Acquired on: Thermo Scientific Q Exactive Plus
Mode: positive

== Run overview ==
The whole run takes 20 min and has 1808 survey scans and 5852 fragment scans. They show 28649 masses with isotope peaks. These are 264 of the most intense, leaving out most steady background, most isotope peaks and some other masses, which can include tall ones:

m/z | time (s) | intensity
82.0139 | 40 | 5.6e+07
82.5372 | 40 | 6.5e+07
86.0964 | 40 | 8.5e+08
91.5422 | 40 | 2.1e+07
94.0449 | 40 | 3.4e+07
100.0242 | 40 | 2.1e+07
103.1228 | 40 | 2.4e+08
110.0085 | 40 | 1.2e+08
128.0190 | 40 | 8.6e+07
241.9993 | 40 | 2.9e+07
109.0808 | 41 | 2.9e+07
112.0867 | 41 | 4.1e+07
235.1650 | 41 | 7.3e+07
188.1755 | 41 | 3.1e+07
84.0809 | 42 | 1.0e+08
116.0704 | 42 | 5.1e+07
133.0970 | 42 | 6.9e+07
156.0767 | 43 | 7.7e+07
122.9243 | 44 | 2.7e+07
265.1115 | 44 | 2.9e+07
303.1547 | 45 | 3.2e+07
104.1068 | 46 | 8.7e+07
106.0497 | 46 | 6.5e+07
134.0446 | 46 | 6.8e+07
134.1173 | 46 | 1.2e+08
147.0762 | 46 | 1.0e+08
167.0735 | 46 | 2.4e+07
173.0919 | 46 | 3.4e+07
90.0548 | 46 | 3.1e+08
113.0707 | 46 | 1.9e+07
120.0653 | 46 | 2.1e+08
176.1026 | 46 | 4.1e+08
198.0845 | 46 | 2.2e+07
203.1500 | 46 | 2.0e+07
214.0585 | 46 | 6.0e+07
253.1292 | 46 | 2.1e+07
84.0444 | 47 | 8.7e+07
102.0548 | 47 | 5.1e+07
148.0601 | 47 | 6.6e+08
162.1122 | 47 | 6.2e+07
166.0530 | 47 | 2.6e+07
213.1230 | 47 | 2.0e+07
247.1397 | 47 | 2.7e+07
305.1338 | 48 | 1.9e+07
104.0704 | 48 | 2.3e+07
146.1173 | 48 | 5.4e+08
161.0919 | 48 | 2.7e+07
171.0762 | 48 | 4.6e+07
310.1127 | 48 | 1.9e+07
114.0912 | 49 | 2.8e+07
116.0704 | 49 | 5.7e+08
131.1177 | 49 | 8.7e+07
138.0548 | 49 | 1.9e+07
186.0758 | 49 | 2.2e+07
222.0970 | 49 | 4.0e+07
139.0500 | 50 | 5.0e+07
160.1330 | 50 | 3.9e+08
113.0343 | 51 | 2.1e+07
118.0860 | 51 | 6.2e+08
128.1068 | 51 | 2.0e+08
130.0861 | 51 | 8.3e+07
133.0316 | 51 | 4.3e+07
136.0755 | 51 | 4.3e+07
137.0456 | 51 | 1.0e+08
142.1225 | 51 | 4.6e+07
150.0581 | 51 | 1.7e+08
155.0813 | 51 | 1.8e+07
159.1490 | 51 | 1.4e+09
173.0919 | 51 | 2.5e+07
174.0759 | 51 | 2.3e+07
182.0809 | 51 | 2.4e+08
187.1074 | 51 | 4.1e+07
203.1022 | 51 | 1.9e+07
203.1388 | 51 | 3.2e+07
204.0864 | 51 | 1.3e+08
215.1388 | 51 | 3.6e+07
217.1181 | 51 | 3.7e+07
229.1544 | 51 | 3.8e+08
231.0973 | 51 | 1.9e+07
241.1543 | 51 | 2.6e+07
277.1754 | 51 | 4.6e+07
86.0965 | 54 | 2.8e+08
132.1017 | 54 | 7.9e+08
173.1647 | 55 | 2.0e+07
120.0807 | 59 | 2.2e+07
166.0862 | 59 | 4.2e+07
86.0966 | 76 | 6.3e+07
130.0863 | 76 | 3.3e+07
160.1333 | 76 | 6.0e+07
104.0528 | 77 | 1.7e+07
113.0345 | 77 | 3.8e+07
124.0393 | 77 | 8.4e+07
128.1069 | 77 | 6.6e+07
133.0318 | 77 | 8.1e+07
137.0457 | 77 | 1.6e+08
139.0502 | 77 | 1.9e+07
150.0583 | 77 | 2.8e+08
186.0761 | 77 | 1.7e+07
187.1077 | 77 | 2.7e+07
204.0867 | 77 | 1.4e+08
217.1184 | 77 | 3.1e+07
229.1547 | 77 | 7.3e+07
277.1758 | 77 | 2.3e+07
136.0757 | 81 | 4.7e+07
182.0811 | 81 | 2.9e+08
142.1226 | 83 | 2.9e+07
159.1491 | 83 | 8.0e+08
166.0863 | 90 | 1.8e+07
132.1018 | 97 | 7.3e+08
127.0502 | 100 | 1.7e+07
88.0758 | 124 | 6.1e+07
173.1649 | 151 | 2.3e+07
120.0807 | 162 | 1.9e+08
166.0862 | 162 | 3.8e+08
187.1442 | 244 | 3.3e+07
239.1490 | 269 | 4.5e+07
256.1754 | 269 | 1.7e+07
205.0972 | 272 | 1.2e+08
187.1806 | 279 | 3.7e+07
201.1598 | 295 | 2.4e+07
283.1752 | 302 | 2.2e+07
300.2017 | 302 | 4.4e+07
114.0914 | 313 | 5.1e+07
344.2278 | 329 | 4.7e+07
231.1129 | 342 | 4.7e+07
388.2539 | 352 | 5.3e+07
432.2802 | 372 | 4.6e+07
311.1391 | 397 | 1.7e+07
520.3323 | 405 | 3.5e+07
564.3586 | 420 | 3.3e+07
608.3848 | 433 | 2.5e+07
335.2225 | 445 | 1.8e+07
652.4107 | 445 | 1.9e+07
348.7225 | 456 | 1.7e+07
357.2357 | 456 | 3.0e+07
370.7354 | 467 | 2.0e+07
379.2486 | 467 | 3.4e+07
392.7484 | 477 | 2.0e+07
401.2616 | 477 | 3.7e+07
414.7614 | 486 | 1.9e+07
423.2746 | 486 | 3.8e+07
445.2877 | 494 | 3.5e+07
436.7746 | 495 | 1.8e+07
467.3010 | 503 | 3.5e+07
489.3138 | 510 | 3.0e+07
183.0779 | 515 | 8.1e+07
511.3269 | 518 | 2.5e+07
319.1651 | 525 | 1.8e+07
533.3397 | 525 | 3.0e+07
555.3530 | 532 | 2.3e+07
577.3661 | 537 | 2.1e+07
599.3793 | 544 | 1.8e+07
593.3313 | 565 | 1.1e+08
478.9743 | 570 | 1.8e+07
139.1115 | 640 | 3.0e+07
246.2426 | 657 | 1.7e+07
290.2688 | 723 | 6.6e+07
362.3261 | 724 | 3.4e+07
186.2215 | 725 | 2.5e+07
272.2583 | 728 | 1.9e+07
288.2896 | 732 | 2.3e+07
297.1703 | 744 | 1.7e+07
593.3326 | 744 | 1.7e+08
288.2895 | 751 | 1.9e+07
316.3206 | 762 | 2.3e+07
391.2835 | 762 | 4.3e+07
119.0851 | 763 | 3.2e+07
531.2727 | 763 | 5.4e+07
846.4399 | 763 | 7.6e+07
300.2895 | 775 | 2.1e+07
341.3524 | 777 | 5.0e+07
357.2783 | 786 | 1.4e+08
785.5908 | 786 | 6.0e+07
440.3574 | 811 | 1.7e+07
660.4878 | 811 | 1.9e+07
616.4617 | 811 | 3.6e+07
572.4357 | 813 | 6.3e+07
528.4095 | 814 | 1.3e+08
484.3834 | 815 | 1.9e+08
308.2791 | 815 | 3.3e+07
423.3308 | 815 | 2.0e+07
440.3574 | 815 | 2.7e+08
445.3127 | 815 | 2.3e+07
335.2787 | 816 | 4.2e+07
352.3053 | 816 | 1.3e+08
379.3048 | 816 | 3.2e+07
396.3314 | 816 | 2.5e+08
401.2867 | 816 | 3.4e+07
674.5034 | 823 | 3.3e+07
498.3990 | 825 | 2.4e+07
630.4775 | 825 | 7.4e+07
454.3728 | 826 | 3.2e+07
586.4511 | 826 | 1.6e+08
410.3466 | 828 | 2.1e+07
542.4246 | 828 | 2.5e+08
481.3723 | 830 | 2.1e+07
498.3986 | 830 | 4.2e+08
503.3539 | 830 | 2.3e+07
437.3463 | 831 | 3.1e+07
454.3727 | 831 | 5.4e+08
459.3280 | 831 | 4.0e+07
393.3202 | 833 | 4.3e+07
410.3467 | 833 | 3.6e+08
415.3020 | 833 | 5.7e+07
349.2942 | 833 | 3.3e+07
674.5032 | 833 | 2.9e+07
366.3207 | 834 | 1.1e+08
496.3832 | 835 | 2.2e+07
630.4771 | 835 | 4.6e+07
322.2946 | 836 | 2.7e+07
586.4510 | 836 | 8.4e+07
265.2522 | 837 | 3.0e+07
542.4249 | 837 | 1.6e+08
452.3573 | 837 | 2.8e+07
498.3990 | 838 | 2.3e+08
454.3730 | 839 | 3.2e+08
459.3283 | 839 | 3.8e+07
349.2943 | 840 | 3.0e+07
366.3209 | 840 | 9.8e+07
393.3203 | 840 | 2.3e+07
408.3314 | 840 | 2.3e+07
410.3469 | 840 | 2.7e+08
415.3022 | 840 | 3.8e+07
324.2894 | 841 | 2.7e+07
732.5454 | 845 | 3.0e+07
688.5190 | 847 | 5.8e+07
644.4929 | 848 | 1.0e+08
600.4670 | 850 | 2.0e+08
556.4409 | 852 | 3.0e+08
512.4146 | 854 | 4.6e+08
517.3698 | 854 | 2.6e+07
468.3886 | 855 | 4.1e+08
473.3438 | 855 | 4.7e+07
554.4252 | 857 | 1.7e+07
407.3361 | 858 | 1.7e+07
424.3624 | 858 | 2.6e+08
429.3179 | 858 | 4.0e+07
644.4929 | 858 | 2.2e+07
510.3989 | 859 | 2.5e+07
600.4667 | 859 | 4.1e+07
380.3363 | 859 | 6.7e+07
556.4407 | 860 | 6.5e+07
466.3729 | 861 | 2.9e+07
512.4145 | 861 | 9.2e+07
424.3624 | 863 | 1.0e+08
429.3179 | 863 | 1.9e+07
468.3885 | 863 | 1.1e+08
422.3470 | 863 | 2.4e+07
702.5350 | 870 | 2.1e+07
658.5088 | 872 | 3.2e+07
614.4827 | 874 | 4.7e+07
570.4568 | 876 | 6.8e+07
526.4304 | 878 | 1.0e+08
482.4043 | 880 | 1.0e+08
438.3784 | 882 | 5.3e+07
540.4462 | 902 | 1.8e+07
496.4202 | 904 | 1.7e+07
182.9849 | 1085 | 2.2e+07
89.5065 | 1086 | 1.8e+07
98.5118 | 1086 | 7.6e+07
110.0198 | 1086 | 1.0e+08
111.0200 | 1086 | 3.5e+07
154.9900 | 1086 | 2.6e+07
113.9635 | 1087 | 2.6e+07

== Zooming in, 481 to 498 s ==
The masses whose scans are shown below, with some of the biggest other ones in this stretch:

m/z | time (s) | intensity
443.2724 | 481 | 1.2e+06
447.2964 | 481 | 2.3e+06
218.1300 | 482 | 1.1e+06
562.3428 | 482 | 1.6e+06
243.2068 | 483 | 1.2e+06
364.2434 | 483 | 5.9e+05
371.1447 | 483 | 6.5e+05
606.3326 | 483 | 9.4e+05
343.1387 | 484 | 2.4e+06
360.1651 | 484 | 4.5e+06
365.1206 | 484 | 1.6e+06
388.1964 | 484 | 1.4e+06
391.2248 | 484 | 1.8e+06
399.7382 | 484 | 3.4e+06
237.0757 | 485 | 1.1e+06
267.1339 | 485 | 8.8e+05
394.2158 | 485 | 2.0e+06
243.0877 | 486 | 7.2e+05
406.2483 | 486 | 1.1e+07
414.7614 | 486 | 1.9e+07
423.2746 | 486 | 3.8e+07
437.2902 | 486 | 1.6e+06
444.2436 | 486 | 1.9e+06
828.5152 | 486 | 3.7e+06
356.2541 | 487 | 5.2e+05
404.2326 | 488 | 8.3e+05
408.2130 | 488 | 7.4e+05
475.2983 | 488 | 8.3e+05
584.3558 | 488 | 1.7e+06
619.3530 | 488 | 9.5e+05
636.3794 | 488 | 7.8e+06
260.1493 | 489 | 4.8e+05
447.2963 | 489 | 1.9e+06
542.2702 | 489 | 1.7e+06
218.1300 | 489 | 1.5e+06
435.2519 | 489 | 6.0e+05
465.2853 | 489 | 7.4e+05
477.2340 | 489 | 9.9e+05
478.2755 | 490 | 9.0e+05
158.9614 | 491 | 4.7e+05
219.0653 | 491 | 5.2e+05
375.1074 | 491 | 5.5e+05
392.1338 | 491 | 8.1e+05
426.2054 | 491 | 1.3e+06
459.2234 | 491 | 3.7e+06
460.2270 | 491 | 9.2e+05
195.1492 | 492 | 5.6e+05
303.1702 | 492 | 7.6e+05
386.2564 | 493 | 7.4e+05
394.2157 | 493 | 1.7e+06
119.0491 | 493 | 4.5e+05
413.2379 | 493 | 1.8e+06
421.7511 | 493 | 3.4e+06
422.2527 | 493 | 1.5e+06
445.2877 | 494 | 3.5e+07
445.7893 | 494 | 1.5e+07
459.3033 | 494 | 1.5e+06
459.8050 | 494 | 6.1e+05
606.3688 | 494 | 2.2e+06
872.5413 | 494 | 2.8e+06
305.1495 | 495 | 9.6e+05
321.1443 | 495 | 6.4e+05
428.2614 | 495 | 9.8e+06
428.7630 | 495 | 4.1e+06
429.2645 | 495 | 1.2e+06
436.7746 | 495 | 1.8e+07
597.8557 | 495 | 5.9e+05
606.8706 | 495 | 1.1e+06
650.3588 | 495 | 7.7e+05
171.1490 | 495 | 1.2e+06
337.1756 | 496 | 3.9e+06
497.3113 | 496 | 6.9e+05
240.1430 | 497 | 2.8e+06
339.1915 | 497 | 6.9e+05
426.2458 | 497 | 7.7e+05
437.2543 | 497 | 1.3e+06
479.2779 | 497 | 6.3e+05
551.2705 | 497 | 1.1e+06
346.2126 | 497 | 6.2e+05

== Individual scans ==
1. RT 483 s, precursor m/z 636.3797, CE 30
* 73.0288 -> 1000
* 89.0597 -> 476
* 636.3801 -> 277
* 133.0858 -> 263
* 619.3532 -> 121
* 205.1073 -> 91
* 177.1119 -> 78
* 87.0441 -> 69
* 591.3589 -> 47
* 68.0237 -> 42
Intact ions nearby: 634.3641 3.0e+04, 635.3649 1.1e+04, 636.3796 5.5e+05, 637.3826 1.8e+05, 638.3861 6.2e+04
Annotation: C27H58NO15+; most likely C27H54O15 as [M+NH4]+. No structure assigned. Confidence 0.97. Likely class: Carboxylic acids and derivatives.
Chance of each structure for C27H54O15 [M+NH4]+: O=C(O)CCOCCOCCOCCOCCOCCOCCOCCOCCOCCOCCOCCOCCO: 0.16 | O=COCCOCCOCCOCCOCCOCCOCCOCCOCCOCCOCCOCCOCCO (in silico): 0.11 | COC(=O)COCCOCCOCCOCCOCCOCCOCCOCCOCCOCCOCCOCCO: 0.07 | not listed: 0.66
Annotated peaks: 636.3801: C27H58NO15+ precursor | 619.3532: C27H55O15+ (loss of NH3) | 591.3589: C26H55O14+ (loss of CH3NO) | 205.1073: C9H17O5+ | 177.1119: C8H17O4+ | 133.0858: C6H13O3+ | 89.0597: C4H9O2+ | 87.0441: C4H7O2+ | 73.0288: C3H5O2+

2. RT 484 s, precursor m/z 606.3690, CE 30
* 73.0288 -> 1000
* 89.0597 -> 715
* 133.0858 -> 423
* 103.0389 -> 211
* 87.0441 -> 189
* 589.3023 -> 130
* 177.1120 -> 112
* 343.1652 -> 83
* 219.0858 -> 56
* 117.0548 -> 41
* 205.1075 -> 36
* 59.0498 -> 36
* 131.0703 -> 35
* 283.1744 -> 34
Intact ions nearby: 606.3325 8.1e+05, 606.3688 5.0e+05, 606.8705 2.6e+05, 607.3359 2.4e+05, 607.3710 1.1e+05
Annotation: C26H56NO14+; most likely C26H52O14 as [M+NH4]+. No structure assigned. Confidence 0.93. Likely class: Carboxylic acids and derivatives. A better scan would help confirm this. The spectrum may be mixed.
Chance of each structure for C26H52O14 [M+NH4]+: CC(=O)OCCOCCOCCOCCOCCOCCOCCOCCOCCOCCOCCOCCO (in silico): 0.21 | not listed: 0.79
Annotated peaks: 219.0858: C9H15O6+ | 177.1120: C8H17O4+ | 133.0858: C6H13O3+ | 117.0548: C5H9O3+ | 103.0389: C4H7O3+ | 89.0597: C4H9O2+ | 87.0441: C4H7O2+ | 73.0288: C3H5O2+

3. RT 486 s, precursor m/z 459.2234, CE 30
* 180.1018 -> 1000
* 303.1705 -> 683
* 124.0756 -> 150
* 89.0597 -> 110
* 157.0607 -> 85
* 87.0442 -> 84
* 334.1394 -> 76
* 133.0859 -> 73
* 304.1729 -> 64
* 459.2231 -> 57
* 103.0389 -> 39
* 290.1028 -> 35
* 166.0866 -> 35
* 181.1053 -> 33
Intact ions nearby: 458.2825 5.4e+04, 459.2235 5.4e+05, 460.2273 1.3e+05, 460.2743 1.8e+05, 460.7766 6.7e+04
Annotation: Ranked ion formulas (unconfirmed): C23H31N4O6+ 0.69. If right, neutral C23H30N4O6, [M+H]+. Under C23H31N4O6+: fragment formulas: 334.1394 C16H20N3O5+, 303.1705 C17H23N2O3+, 180.1018 C10H14NO2+, 157.0607 C6H9N2O3+, 124.0756 C7H10NO+, 87.0442 C4H7O2+.

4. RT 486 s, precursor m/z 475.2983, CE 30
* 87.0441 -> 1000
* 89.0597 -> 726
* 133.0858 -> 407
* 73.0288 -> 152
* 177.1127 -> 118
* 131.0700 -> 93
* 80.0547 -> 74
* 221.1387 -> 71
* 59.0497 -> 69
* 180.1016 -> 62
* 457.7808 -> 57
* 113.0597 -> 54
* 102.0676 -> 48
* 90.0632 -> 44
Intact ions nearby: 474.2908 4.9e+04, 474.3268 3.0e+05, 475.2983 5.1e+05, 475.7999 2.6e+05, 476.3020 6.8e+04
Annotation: Small ions: 133.0858 C6H13O3+, 131.0700 C6H11O3+, 113.0597 C6H9O2+, 89.0597 C4H9O2+, 87.0441 C4H7O2+, 73.0288 C3H5O2+, 59.0497 C3H7O+.

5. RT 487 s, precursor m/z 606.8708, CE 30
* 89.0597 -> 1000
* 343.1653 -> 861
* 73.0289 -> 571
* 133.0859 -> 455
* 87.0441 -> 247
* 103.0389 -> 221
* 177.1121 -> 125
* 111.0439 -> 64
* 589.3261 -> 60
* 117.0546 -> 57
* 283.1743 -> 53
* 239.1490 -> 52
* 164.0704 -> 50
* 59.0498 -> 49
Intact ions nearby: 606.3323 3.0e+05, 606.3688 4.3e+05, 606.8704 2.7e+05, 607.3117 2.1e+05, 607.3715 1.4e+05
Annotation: Small ions: 133.0859 C6H13O3+, 117.0546 C5H9O3+, 111.0439 C6H7O2+, 103.0389 C4H7O3+, 89.0597 C4H9O2+, 87.0441 C4H7O2+, 73.0289 C3H5O2+. The spectrum may be mixed.

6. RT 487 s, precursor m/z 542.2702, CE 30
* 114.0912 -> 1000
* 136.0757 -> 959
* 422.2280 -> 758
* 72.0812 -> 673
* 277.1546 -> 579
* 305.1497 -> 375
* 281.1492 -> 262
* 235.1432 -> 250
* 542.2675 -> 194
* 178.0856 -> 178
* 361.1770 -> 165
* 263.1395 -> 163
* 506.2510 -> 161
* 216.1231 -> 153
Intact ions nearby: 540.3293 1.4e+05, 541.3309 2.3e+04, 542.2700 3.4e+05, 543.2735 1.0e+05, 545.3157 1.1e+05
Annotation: C25H40N3O10+; most likely C25H39N3O10 as [M+H]+. No structure assigned. Confidence 0.90.
Chance of each structure for C25H39N3O10 [M+H]+: CC(C)C(NC(=O)C(Cc1ccc(O)cc1)NC(=O)C(NC1OC(CO)C(O)C(O)C1O)C(C)C)C(=O)O (in silico): 0.15 | not listed: 0.85
Annotated peaks: 542.2675: C25H40N3O10+ precursor | 506.2510: C25H36N3O8+ (loss of 2 H2O) | 422.2280: C21H32N3O6+ | 361.1770: C19H25N2O5+ | 305.1497: C16H21N2O4+ | 281.1492: C14H21N2O4+ | 277.1546: C15H21N2O3+ | 263.1395: C14H19N2O3+ | 235.1432: C13H19N2O2+ | 216.1231: C10H18NO4+ | 178.0856: C10H12NO2+ | 136.0757: C8H10NO+ | 114.0912: C6H12NO+ | 72.0812: C4H10N+

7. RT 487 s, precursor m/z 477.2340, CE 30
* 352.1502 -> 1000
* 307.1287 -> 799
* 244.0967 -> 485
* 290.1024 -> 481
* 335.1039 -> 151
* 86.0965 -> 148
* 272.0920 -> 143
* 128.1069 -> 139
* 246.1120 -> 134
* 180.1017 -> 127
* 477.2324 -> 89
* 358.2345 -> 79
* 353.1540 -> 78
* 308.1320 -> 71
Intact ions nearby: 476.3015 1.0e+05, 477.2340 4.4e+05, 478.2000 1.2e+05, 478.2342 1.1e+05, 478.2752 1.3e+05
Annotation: Small ions: 128.1069 C7H14NO+, 86.0965 C5H12N+. Ranked ion formulas (unconfirmed): C23H33N4O7+ 0.25.

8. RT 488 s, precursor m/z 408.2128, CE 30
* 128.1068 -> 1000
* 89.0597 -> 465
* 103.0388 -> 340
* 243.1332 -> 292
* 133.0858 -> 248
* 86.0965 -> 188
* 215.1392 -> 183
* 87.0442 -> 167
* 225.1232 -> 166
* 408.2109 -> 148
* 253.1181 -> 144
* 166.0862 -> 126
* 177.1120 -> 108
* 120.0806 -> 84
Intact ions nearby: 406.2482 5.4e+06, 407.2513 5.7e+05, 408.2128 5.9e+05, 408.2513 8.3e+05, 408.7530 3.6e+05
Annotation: Ranked ion formulas (unconfirmed): C20H30N3O6+ 0.87. If right, neutral C20H29N3O6, [M+H]+. Under C20H30N3O6+: fragments: 253.1181 C12H17N2O4+, 243.1332 C11H19N2O4+, 225.1232 C11H17N2O3+, 215.1392 C10H19N2O3+, 177.1120 C8H17O4+, 166.0862 C9H12NO2+, 133.0858 C6H13O3+, 128.1068 C7H14NO+, 120.0806 C8H10N+, 103.0388 C4H7O3+, 89.0597 C4H9O2+, 87.0442 C4H7O2+, 86.0965 C5H12N+. The spectrum may be mixed.

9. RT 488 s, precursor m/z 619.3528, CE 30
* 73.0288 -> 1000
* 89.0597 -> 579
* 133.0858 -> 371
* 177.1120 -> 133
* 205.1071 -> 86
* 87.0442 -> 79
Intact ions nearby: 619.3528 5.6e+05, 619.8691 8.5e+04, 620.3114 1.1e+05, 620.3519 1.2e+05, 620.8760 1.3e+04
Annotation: Appears at about the same time as scan 1, and together they fit one molecule, C27H54O15, as [M+NH4]+ there and [M+H]+ here. The ion is then C27H55O15+.
Chance of each structure for C27H54O15 [M+H]+: O=COCCOCCOCCOCCOCCOCCOCCOCCOCCOCCOCCOCCOCCO (in silico): 0.15 | O=C(O)CCOCCOCCOCCOCCOCCOCCOCCOCCOCCOCCOCCOCCO: 0.09 | not listed: 0.76
Annotated peaks: 205.1071: C9H17O5+ | 177.1120: C8H17O4+ | 133.0858: C6H13O3+ | 89.0597: C4H9O2+ | 87.0442: C4H7O2+ | 73.0288: C3H5O2+

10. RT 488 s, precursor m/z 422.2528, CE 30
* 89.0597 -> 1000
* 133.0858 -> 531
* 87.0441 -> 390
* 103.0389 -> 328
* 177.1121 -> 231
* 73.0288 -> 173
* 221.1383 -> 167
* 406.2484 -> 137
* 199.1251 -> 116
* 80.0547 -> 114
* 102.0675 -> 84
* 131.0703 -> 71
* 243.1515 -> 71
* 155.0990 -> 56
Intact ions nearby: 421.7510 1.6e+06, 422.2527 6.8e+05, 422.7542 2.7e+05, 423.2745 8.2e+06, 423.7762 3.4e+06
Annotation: Ranked ion formulas (unconfirmed): C23H36NO6+ 0.56. Under C23H36NO6+: assigned product ions: 131.0703 C6H11O3+, 103.0389 C4H7O3+, 87.0441 C4H7O2+, 73.0288 C3H5O2+. The spectrum may be mixed.

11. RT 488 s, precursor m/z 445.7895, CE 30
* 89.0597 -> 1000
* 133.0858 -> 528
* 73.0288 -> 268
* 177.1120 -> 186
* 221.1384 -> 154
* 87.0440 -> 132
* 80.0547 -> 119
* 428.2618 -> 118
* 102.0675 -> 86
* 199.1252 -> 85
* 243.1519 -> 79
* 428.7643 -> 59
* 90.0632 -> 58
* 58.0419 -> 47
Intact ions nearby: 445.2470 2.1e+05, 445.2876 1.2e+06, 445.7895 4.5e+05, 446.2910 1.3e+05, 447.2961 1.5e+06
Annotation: Small ions: 133.0858 C6H13O3+, 89.0597 C4H9O2+, 87.0440 C4H7O2+, 73.0288 C3H5O2+. The spectrum may be mixed.

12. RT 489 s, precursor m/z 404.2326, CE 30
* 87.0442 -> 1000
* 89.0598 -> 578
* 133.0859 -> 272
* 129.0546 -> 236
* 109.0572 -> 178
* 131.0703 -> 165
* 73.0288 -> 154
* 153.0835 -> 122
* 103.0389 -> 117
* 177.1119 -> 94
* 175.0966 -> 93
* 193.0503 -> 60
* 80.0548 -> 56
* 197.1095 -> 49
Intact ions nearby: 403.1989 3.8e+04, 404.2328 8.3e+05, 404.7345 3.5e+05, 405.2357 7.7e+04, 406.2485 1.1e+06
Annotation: Small ions: 133.0859 C6H13O3+, 131.0703 C6H11O3+, 129.0546 C6H9O3+, 103.0389 C4H7O3+, 89.0598 C4H9O2+, 87.0442 C4H7O2+, 73.0288 C3H5O2+.

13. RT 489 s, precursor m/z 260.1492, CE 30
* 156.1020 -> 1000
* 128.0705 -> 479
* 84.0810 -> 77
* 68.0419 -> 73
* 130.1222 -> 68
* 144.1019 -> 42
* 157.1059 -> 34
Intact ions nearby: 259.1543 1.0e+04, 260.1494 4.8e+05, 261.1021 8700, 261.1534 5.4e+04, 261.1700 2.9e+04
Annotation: Ion formula probably C12H22NO5+. Confidence 0.80.
Chance of each structure for C12H21NO5 [M+H]+: 4-[1-(2-carboxyethyl)piperidin-3-yl]oxybutanoic acid, O=C(O)CCCOC1CCCN(CCC(=O)O)C1: 0.07 | CC(CC(=O)O)OC(=O)N1CCCCC1CCO (in silico): 0.06 | CC(C)(OC1CCCN(CCC(=O)O)C1)C(=O)O: 0.05 | not listed: 0.82
Annotated peaks: 156.1020: C8H14NO2+ | 144.1019: C7H14NO2+ | 130.1222: C7H16NO+ | 128.0705: C6H10NO2+ | 84.0810: C5H10N+

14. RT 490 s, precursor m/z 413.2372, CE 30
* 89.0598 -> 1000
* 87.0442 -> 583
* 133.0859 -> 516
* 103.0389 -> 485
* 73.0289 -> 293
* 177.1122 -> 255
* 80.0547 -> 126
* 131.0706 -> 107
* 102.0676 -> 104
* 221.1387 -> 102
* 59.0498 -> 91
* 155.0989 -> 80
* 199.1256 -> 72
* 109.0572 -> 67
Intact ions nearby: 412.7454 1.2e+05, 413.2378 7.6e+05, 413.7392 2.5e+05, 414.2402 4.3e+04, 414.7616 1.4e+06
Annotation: C18H37O10+; most likely C18H36O10 as [M+H]+. No structure assigned. Confidence 0.91.
Chance of each structure for C18H36O10 [M+H]+: CCOC(=O)COCCOCCOCCOCCOCCOCCOCCO: 0.06 | COC(=O)CCOCCOCCOCCOCCOCCOCCOCCO: 0.04 | OCCOCCOC=COCCOCCOCCOCCOCCOCCO (in silico): 0.03 | not listed: 0.87
Annotated peaks: 221.1387: C10H21O5+ | 177.1122: C8H17O4+ | 133.0859: C6H13O3+ | 131.0706: C6H11O3+ | 103.0389: C4H7O3+ | 89.0598: C4H9O2+ | 87.0442: C4H7O2+ | 73.0289: C3H5O2+ | 59.0498: C3H7O+

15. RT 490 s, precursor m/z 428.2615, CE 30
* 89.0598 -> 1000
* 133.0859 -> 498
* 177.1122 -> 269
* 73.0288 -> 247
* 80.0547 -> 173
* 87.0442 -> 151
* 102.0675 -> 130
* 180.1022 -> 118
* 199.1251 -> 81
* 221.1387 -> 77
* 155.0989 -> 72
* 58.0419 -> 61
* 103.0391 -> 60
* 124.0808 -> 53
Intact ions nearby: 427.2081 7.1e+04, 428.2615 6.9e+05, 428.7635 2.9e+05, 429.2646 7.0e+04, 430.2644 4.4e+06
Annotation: Likely multiply charged ion. This ion alone may not settle the call. Confidence 0.90.

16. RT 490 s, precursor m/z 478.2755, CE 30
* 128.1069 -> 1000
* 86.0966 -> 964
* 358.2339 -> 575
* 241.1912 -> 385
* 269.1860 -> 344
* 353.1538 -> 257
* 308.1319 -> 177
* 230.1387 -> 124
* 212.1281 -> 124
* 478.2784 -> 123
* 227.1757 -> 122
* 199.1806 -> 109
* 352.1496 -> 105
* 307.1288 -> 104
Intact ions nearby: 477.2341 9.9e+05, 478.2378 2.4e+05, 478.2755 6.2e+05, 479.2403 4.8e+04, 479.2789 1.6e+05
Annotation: C21H40N3O9+; most likely C21H39N3O9 as [M+H]+. No structure assigned. Confidence 0.87.
Annotated peaks: 478.2784: C21H40N3O9+ precursor | 358.2339: C17H32N3O5+ | 269.1860: C14H25N2O3+ | 241.1912: C13H25N2O2+ | 230.1387: C11H20NO4+ | 227.1757: C12H23N2O2+ | 212.1281: C11H18NO3+ | 199.1806: C11H23N2O+ | 128.1069: C7H14NO+ | 86.0966: C5H12N+

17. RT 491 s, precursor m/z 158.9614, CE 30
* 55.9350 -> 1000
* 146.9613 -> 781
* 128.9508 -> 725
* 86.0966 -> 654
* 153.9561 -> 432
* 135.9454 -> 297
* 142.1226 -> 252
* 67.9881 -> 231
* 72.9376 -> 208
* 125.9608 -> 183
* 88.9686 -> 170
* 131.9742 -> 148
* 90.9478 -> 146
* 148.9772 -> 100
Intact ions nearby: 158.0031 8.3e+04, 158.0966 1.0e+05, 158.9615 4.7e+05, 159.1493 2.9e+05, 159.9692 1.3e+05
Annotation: Likely salt cluster ion. Confidence 0.80.

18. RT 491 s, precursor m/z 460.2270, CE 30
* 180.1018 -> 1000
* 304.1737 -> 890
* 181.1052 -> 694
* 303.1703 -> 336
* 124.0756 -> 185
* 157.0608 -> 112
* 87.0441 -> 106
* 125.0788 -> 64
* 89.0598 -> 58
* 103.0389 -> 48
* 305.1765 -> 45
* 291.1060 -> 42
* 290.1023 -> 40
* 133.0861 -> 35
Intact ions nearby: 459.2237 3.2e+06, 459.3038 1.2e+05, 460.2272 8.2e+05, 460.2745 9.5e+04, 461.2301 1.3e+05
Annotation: Small ions: 157.0608 C6H9N2O3+, 124.0756 C7H10NO+, 89.0598 C4H9O2+, 87.0441 C4H7O2+. Ranked ion formulas (unconfirmed): C24H34N3O4S+ 0.17.

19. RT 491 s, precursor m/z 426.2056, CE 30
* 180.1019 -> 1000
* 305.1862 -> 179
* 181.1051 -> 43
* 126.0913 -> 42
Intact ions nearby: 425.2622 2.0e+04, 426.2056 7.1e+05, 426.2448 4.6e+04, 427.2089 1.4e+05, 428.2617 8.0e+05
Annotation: Ranked ion formulas (unconfirmed): C20H32N3O5S+ 0.83. If right, neutral C20H31N3O5S, [M+H]+. Under C20H32N3O5S+: fragments: 305.1862 C17H25N2O3+, 180.1019 C10H14NO2+, 126.0913 C7H12NO+.

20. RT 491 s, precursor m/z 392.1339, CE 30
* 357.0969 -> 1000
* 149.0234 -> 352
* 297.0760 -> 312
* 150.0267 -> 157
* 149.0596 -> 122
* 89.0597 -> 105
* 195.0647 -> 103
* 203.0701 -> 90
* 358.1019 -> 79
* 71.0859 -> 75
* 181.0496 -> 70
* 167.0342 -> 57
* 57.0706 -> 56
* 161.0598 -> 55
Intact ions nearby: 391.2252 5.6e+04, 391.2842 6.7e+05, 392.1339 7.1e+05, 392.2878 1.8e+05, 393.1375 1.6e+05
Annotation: C19H22NO8+; most likely C19H18O8 as [M+NH4]+. No structure assigned. Confidence 0.92.
Annotated peaks: 357.0969: C19H17O7+ (loss of H2O + NH3) | 297.0760: C17H13O5+ | 203.0701: C12H11O3+ | 195.0647: C10H11O4+ | 181.0496: C9H9O4+ | 167.0342: C8H7O4+ | 161.0598: C10H9O2+ | 149.0596: C9H9O2+ | 149.0234: C8H5O3+ | 89.0597: C4H9O2+ | 71.0859: C5H11+ | 57.0706: C4H9+

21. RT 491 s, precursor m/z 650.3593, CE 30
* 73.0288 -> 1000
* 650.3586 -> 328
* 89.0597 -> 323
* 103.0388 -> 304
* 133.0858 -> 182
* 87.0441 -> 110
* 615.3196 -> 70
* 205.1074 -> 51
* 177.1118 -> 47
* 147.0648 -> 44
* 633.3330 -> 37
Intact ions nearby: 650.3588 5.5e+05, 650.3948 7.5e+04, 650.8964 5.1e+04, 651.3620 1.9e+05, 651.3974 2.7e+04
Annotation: C27H56NO16+; most likely C27H52O16 as [M+NH4]+. No structure assigned. Confidence 0.89. Likely class: Carboxylic acids and derivatives.
Chance of each structure for C27H52O16 [M+NH4]+: COC(=O)COCCOCCOCCOCCOCCOCCOCCOCCOCCOCCOCCOCC(=O)O: 0.15 | O=COCCOCCOCCOCCOCCOCCOCCOCCOCCOCCOCCOCCOCC(=O)O (in silico): 0.12 | not listed: 0.73
Annotated peaks: 650.3586: C27H56NO16+ precursor | 615.3196: C27H51O15+ (loss of H2O + NH3) | 205.1074: C9H17O5+ | 177.1118: C8H17O4+ | 147.0648: C6H11O4+ | 133.0858: C6H13O3+ | 103.0388: C4H7O3+ | 89.0597: C4H9O2+ | 87.0441: C4H7O2+ | 73.0288: C3H5O2+

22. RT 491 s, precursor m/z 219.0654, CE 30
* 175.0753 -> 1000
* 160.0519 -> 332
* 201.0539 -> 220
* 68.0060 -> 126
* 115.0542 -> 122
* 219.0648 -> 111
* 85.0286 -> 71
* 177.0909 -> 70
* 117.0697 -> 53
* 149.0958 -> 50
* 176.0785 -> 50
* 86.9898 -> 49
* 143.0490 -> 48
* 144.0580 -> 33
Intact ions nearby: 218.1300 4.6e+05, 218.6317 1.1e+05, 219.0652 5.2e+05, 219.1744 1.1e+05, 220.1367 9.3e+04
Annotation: Composition C12H11O4+; not identified further. Confidence 1.00. Likely class: Naphthalenes.
Annotated peaks: 219.0648: C12H11O4+ precursor | 201.0539: C12H9O3+ (loss of H2O) | 175.0753: C11H11O2+ (loss of CO2) | 160.0519: C10H8O2+• | 143.0490: C10H7O+ (loss of C2H4O3) | 117.0697: C9H9+ | 115.0542: C9H7+ | 85.0286: C4H5O2+

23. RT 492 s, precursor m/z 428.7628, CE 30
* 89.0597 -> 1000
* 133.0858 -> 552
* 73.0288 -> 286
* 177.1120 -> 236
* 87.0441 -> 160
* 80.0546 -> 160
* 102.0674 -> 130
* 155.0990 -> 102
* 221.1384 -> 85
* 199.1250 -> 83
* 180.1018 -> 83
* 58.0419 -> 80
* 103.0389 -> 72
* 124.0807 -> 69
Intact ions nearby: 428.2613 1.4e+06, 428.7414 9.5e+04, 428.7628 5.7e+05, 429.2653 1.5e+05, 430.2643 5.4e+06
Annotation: Small ions: 133.0858 C6H13O3+, 103.0389 C4H7O3+, 89.0597 C4H9O2+, 87.0441 C4H7O2+, 73.0288 C3H5O2+. The spectrum may be mixed.

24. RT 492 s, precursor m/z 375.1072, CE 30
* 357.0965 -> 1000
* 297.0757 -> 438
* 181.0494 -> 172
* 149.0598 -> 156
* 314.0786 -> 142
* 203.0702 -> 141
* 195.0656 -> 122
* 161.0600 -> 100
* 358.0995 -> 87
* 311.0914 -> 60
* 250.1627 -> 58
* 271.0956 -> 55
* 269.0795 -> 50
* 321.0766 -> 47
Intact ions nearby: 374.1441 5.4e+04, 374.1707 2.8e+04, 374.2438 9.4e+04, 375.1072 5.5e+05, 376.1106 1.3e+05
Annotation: Elutes with scan 20, and together they fit one molecule, C19H18O8, as [M+NH4]+ there and [M+H]+ here. So this ion is probably C19H19O8+.
Annotated peaks: 357.0965: C19H17O7+ (loss of H2O) | 321.0766: C19H13O5+ (loss of 3 H2O) | 314.0786: C17H14O6+• | 311.0914: C18H15O5+ (loss of CH2O2 + H2O) | 297.0757: C17H13O5+ (loss of C2H6O3) | 271.0956: C16H15O4+ | 203.0702: C12H11O3+ | 195.0656: C10H11O4+ | 181.0494: C9H9O4+ | 161.0600: C10H9O2+ | 149.0598: C9H9O2+

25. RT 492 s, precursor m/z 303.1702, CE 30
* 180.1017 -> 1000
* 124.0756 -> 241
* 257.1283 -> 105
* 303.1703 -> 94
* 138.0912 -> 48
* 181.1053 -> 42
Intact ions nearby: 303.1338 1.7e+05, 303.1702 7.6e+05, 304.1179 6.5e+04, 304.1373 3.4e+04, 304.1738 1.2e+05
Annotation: Ion formula probably C17H23N2O3+. Confidence 0.53.
Annotated peaks: 303.1703: C17H23N2O3+ precursor | 257.1283: C15H17N2O2+ (loss of C2H6O) | 180.1017: C10H14NO2+ | 138.0912: C8H12NO+ | 124.0756: C7H10NO+

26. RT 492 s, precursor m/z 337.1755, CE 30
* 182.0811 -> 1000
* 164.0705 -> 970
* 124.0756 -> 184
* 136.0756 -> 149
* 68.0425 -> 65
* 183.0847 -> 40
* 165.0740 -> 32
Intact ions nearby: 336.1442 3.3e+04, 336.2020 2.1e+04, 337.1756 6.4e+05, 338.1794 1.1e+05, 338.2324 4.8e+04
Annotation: Level 4: C17H24N2O5 | [M+H]+.
Annotated peaks: 182.0811: C9H12NO3+ | 164.0705: C9H10NO2+ | 136.0756: C8H10NO+ | 124.0756: C7H10NO+

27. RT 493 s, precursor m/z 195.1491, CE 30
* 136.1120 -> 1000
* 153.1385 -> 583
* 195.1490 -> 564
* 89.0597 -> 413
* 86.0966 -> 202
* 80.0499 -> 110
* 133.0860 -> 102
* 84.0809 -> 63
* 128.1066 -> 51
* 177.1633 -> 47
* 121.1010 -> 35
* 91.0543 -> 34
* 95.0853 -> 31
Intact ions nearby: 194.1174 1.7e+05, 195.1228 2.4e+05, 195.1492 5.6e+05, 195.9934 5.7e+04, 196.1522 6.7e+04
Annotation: Composition C11H19N2O+; not identified further. Confidence 0.99.
Annotated peaks: 195.1490: C11H19N2O+ precursor | 153.1385: C9H17N2+ (loss of C2H2O) | 136.1120: C9H14N+ (loss of C2H5NO) | 128.1066: C7H14NO+ (loss of C4H5N) | 86.0966: C5H12N+ | 84.0809: C5H10N+ | 80.0499: C5H6N+

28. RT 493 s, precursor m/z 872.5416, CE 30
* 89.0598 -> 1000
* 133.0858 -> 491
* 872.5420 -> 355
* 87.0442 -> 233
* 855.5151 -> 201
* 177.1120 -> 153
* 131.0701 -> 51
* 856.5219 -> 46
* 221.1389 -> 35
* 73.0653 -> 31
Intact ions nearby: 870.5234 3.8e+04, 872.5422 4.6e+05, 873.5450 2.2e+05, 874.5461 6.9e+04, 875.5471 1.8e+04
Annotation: Likely OCCOCCOCCOCCOCCOCCOCCOCCOCCOCCOCCOCCOCCOCCOCCOCCOCCOCCOCCO (C38H78O20, [M+NH4]+). Confidence 0.72. Likely class: Organooxygen compounds.
Chance of each structure for C38H78O20 [M+NH4]+: OCCOCCOCCOCCOCCOCCOCCOCCOCCOCCOCCOCCOCCOCCOCCOCCOCCOCCOCCO: 0.72 | not listed: 0.28
Annotated peaks: 872.5420: C38H82NO20+ precursor | 855.5151: C38H79O20+ (loss of NH3) | 177.1120: C8H17O4+ (piece *CCOCCOCCOCCO) | 133.0858: C6H13O3+ (piece *CCOCCOCCO) | 131.0701: C6H11O3+ | 89.0598: C4H9O2+ (piece *CCOCCO) | 87.0442: C4H7O2+

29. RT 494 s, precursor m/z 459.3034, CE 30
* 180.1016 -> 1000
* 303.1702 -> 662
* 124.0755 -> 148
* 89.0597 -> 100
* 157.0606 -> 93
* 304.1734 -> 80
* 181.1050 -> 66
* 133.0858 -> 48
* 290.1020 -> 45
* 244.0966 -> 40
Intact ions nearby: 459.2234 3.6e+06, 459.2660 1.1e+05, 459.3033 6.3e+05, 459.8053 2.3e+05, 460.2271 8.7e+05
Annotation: Small ions: 157.0606 C6H9N2O3+, 124.0755 C7H10NO+, 89.0597 C4H9O2+. The spectrum may be mixed.

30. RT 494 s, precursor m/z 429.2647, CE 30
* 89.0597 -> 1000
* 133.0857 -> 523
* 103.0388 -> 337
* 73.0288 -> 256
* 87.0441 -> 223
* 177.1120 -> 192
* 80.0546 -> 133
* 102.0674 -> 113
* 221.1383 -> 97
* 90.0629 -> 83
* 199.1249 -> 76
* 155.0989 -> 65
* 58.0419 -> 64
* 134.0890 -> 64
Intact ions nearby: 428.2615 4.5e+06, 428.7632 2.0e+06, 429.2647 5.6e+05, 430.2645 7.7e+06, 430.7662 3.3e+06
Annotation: Small ions: 133.0857 C6H13O3+, 103.0388 C4H7O3+, 89.0597 C4H9O2+, 87.0441 C4H7O2+, 73.0288 C3H5O2+. The spectrum may be mixed.

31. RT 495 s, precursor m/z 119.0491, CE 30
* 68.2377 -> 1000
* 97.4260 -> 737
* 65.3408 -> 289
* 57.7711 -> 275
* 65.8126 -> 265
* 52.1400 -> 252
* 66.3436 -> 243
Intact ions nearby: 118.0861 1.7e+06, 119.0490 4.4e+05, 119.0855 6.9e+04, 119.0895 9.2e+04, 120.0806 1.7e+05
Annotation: Composition C8H7O+; not identified further. May be an in-source fragment. Some main peaks are unassigned, so the spectrum may be mixed.

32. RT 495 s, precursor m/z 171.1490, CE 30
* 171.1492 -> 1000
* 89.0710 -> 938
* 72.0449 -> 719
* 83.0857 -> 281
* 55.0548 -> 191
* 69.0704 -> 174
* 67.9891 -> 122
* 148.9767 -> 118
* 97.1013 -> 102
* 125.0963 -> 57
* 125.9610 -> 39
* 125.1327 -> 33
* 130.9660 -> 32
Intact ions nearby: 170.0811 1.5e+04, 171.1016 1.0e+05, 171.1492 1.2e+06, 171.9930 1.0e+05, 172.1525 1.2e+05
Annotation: C9H19N2O+; most likely C9H18N2O as [M+H]+. No structure assigned. Confidence 0.87.
Chance of each structure for C9H18N2O [M+H]+: 3-Cyclohexyl-1,1-dimethylurea, CN(C)C(=O)NC1CCCCC1: 0.27 | not listed: 0.73
Annotated peaks: 171.1492: C9H19N2O+ precursor | 125.0963: C8H13O+ (loss of CH6N2) | 97.1013: C7H13+ (loss of C2H6N2O) | 89.0710: C3H9N2O+ (loss of C6H10) | 83.0857: C6H11+ (loss of C3H8N2O) | 72.0449: C3H6NO+ (loss of C6H13N) | 69.0704: C5H9+ | 55.0548: C4H7+

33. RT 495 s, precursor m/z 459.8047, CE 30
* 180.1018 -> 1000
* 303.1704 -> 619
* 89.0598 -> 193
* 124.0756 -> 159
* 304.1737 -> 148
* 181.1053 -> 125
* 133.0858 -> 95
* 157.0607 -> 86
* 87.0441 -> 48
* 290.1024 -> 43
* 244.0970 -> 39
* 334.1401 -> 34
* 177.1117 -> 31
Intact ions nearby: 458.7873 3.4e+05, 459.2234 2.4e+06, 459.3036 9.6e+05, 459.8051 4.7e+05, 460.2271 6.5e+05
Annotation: Small ions: 157.0607 C6H9N2O3+, 133.0858 C6H13O3+, 124.0756 C7H10NO+, 89.0598 C4H9O2+. The spectrum may be mixed.

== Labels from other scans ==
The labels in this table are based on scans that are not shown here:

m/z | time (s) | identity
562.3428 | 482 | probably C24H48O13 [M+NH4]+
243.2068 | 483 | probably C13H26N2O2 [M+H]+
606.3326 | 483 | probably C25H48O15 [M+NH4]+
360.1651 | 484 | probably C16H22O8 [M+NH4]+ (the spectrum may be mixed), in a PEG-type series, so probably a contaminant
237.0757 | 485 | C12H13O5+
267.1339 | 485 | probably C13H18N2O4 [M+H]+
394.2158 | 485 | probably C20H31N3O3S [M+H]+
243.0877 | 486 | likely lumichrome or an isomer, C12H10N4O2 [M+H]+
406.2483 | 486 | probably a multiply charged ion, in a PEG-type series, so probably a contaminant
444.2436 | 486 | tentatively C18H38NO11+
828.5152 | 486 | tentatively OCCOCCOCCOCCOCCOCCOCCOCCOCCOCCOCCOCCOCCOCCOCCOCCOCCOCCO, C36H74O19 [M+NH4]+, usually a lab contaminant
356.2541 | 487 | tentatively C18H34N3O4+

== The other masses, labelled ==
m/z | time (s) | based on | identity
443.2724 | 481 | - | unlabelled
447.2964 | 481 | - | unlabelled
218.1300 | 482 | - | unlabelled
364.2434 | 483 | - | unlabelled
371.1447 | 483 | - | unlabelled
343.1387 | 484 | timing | probably [M+H]+ of the molecule that gives 360.1651 (C16H22O8), in a PEG-type series, so probably a contaminant
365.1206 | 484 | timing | probably [M+Na]+ of the molecule that gives 360.1651 (C16H22O8), in a PEG-type series, so probably a contaminant
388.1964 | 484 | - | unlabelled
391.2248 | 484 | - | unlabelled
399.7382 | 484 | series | likely an ethoxylated polymer, one of a series with steps of C2H4O
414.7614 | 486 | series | likely an ethoxylated polymer, one of a series with steps of C2H4O
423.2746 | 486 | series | likely an ethoxylated polymer, one of a series with steps of C2H4O
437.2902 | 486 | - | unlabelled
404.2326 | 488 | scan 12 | unlabelled
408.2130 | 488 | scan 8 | unlabelled
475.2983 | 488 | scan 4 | unlabelled
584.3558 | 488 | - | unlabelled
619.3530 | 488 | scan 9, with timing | probably [M+H]+ of the molecule that gives 636.3794 (C27H54O15), in a PEG-type series, so probably a contaminant
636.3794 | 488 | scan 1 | probably C27H54O15 [M+NH4]+, in a PEG-type series, so probably a contaminant
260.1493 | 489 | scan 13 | tentatively C12H22NO5+
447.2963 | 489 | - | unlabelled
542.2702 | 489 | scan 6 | probably C25H39N3O10 [M+H]+
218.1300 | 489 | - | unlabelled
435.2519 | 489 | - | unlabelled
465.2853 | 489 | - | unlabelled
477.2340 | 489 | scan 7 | unlabelled
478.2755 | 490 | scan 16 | probably C21H39N3O9 [M+H]+
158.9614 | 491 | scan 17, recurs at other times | probably a salt cluster ion (perhaps background, or a peak's tail)
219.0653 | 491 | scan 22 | C12H11O4+
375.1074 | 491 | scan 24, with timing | probably [M+H]+ of the molecule that gives 392.1338 (C19H18O8)
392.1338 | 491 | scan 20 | probably C19H18O8 [M+NH4]+
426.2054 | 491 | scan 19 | unlabelled
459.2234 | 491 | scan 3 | unlabelled
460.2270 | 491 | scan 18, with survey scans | probably an isotope peak of 459.2234
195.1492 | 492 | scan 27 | C11H19N2O+
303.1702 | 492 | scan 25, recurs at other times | tentatively C17H23N2O3+ (perhaps background, or a peak's tail)
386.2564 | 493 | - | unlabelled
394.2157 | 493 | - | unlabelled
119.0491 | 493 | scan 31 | probably C8H7O+ (the spectrum may be mixed)
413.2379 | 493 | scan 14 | probably C18H36O10 [M+H]+
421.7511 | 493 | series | likely an ethoxylated polymer, one of a series with steps of C2H4O
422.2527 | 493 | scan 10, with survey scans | probably an isotope peak of 421.7511
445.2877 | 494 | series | likely an ethoxylated polymer, one of a series with steps of C2H4O
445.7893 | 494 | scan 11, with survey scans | probably an isotope peak of 445.2877
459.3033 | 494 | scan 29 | unlabelled
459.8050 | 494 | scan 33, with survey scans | probably an isotope peak of 459.3033
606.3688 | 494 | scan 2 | probably C26H52O14 [M+NH4]+ (the spectrum may be mixed)
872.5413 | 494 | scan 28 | likely OCCOCCOCCOCCOCCOCCOCCOCCOCCOCCOCCOCCOCCOCCOCCOCCOCCOCCOCCO, C38H78O20 [M+NH4]+, usually a lab contaminant
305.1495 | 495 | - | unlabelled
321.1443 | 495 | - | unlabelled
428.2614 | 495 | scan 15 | probably a multiply charged ion, in a PEG-type series, so probably a contaminant
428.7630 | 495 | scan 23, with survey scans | probably an isotope peak of 428.2614
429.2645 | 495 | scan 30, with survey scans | probably an isotope peak of 428.2614
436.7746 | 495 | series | likely an ethoxylated polymer, one of a series with steps of C2H4O
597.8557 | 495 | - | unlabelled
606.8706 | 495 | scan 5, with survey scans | probably an isotope peak of 606.3688
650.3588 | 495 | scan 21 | probably C27H52O16 [M+NH4]+
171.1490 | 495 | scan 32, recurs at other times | probably C9H18N2O [M+H]+ (perhaps background, or a peak's tail)
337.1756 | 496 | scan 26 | probably C17H24N2O5 [M+H]+
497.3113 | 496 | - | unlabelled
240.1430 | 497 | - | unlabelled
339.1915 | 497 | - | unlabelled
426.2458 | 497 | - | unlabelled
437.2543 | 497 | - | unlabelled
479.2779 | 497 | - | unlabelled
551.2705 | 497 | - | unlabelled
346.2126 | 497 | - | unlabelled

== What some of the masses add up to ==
- At 484 s, 3 masses probably come from one molecule, C16H22O8, in a PEG-type series, so probably a contaminant: 360.1651 [M+NH4]+, 343.1387 [M+H]+ and 365.1206 [M+Na]+.
- At 488 s, 2 masses probably come from one molecule, C27H54O15, in a PEG-type series, so probably a contaminant: 636.3794 [M+NH4]+ and 619.3530 [M+H]+.
- At 491 s, 2 masses probably come from one molecule, C19H18O8: 392.1338 [M+NH4]+ and 375.1074 [M+H]+.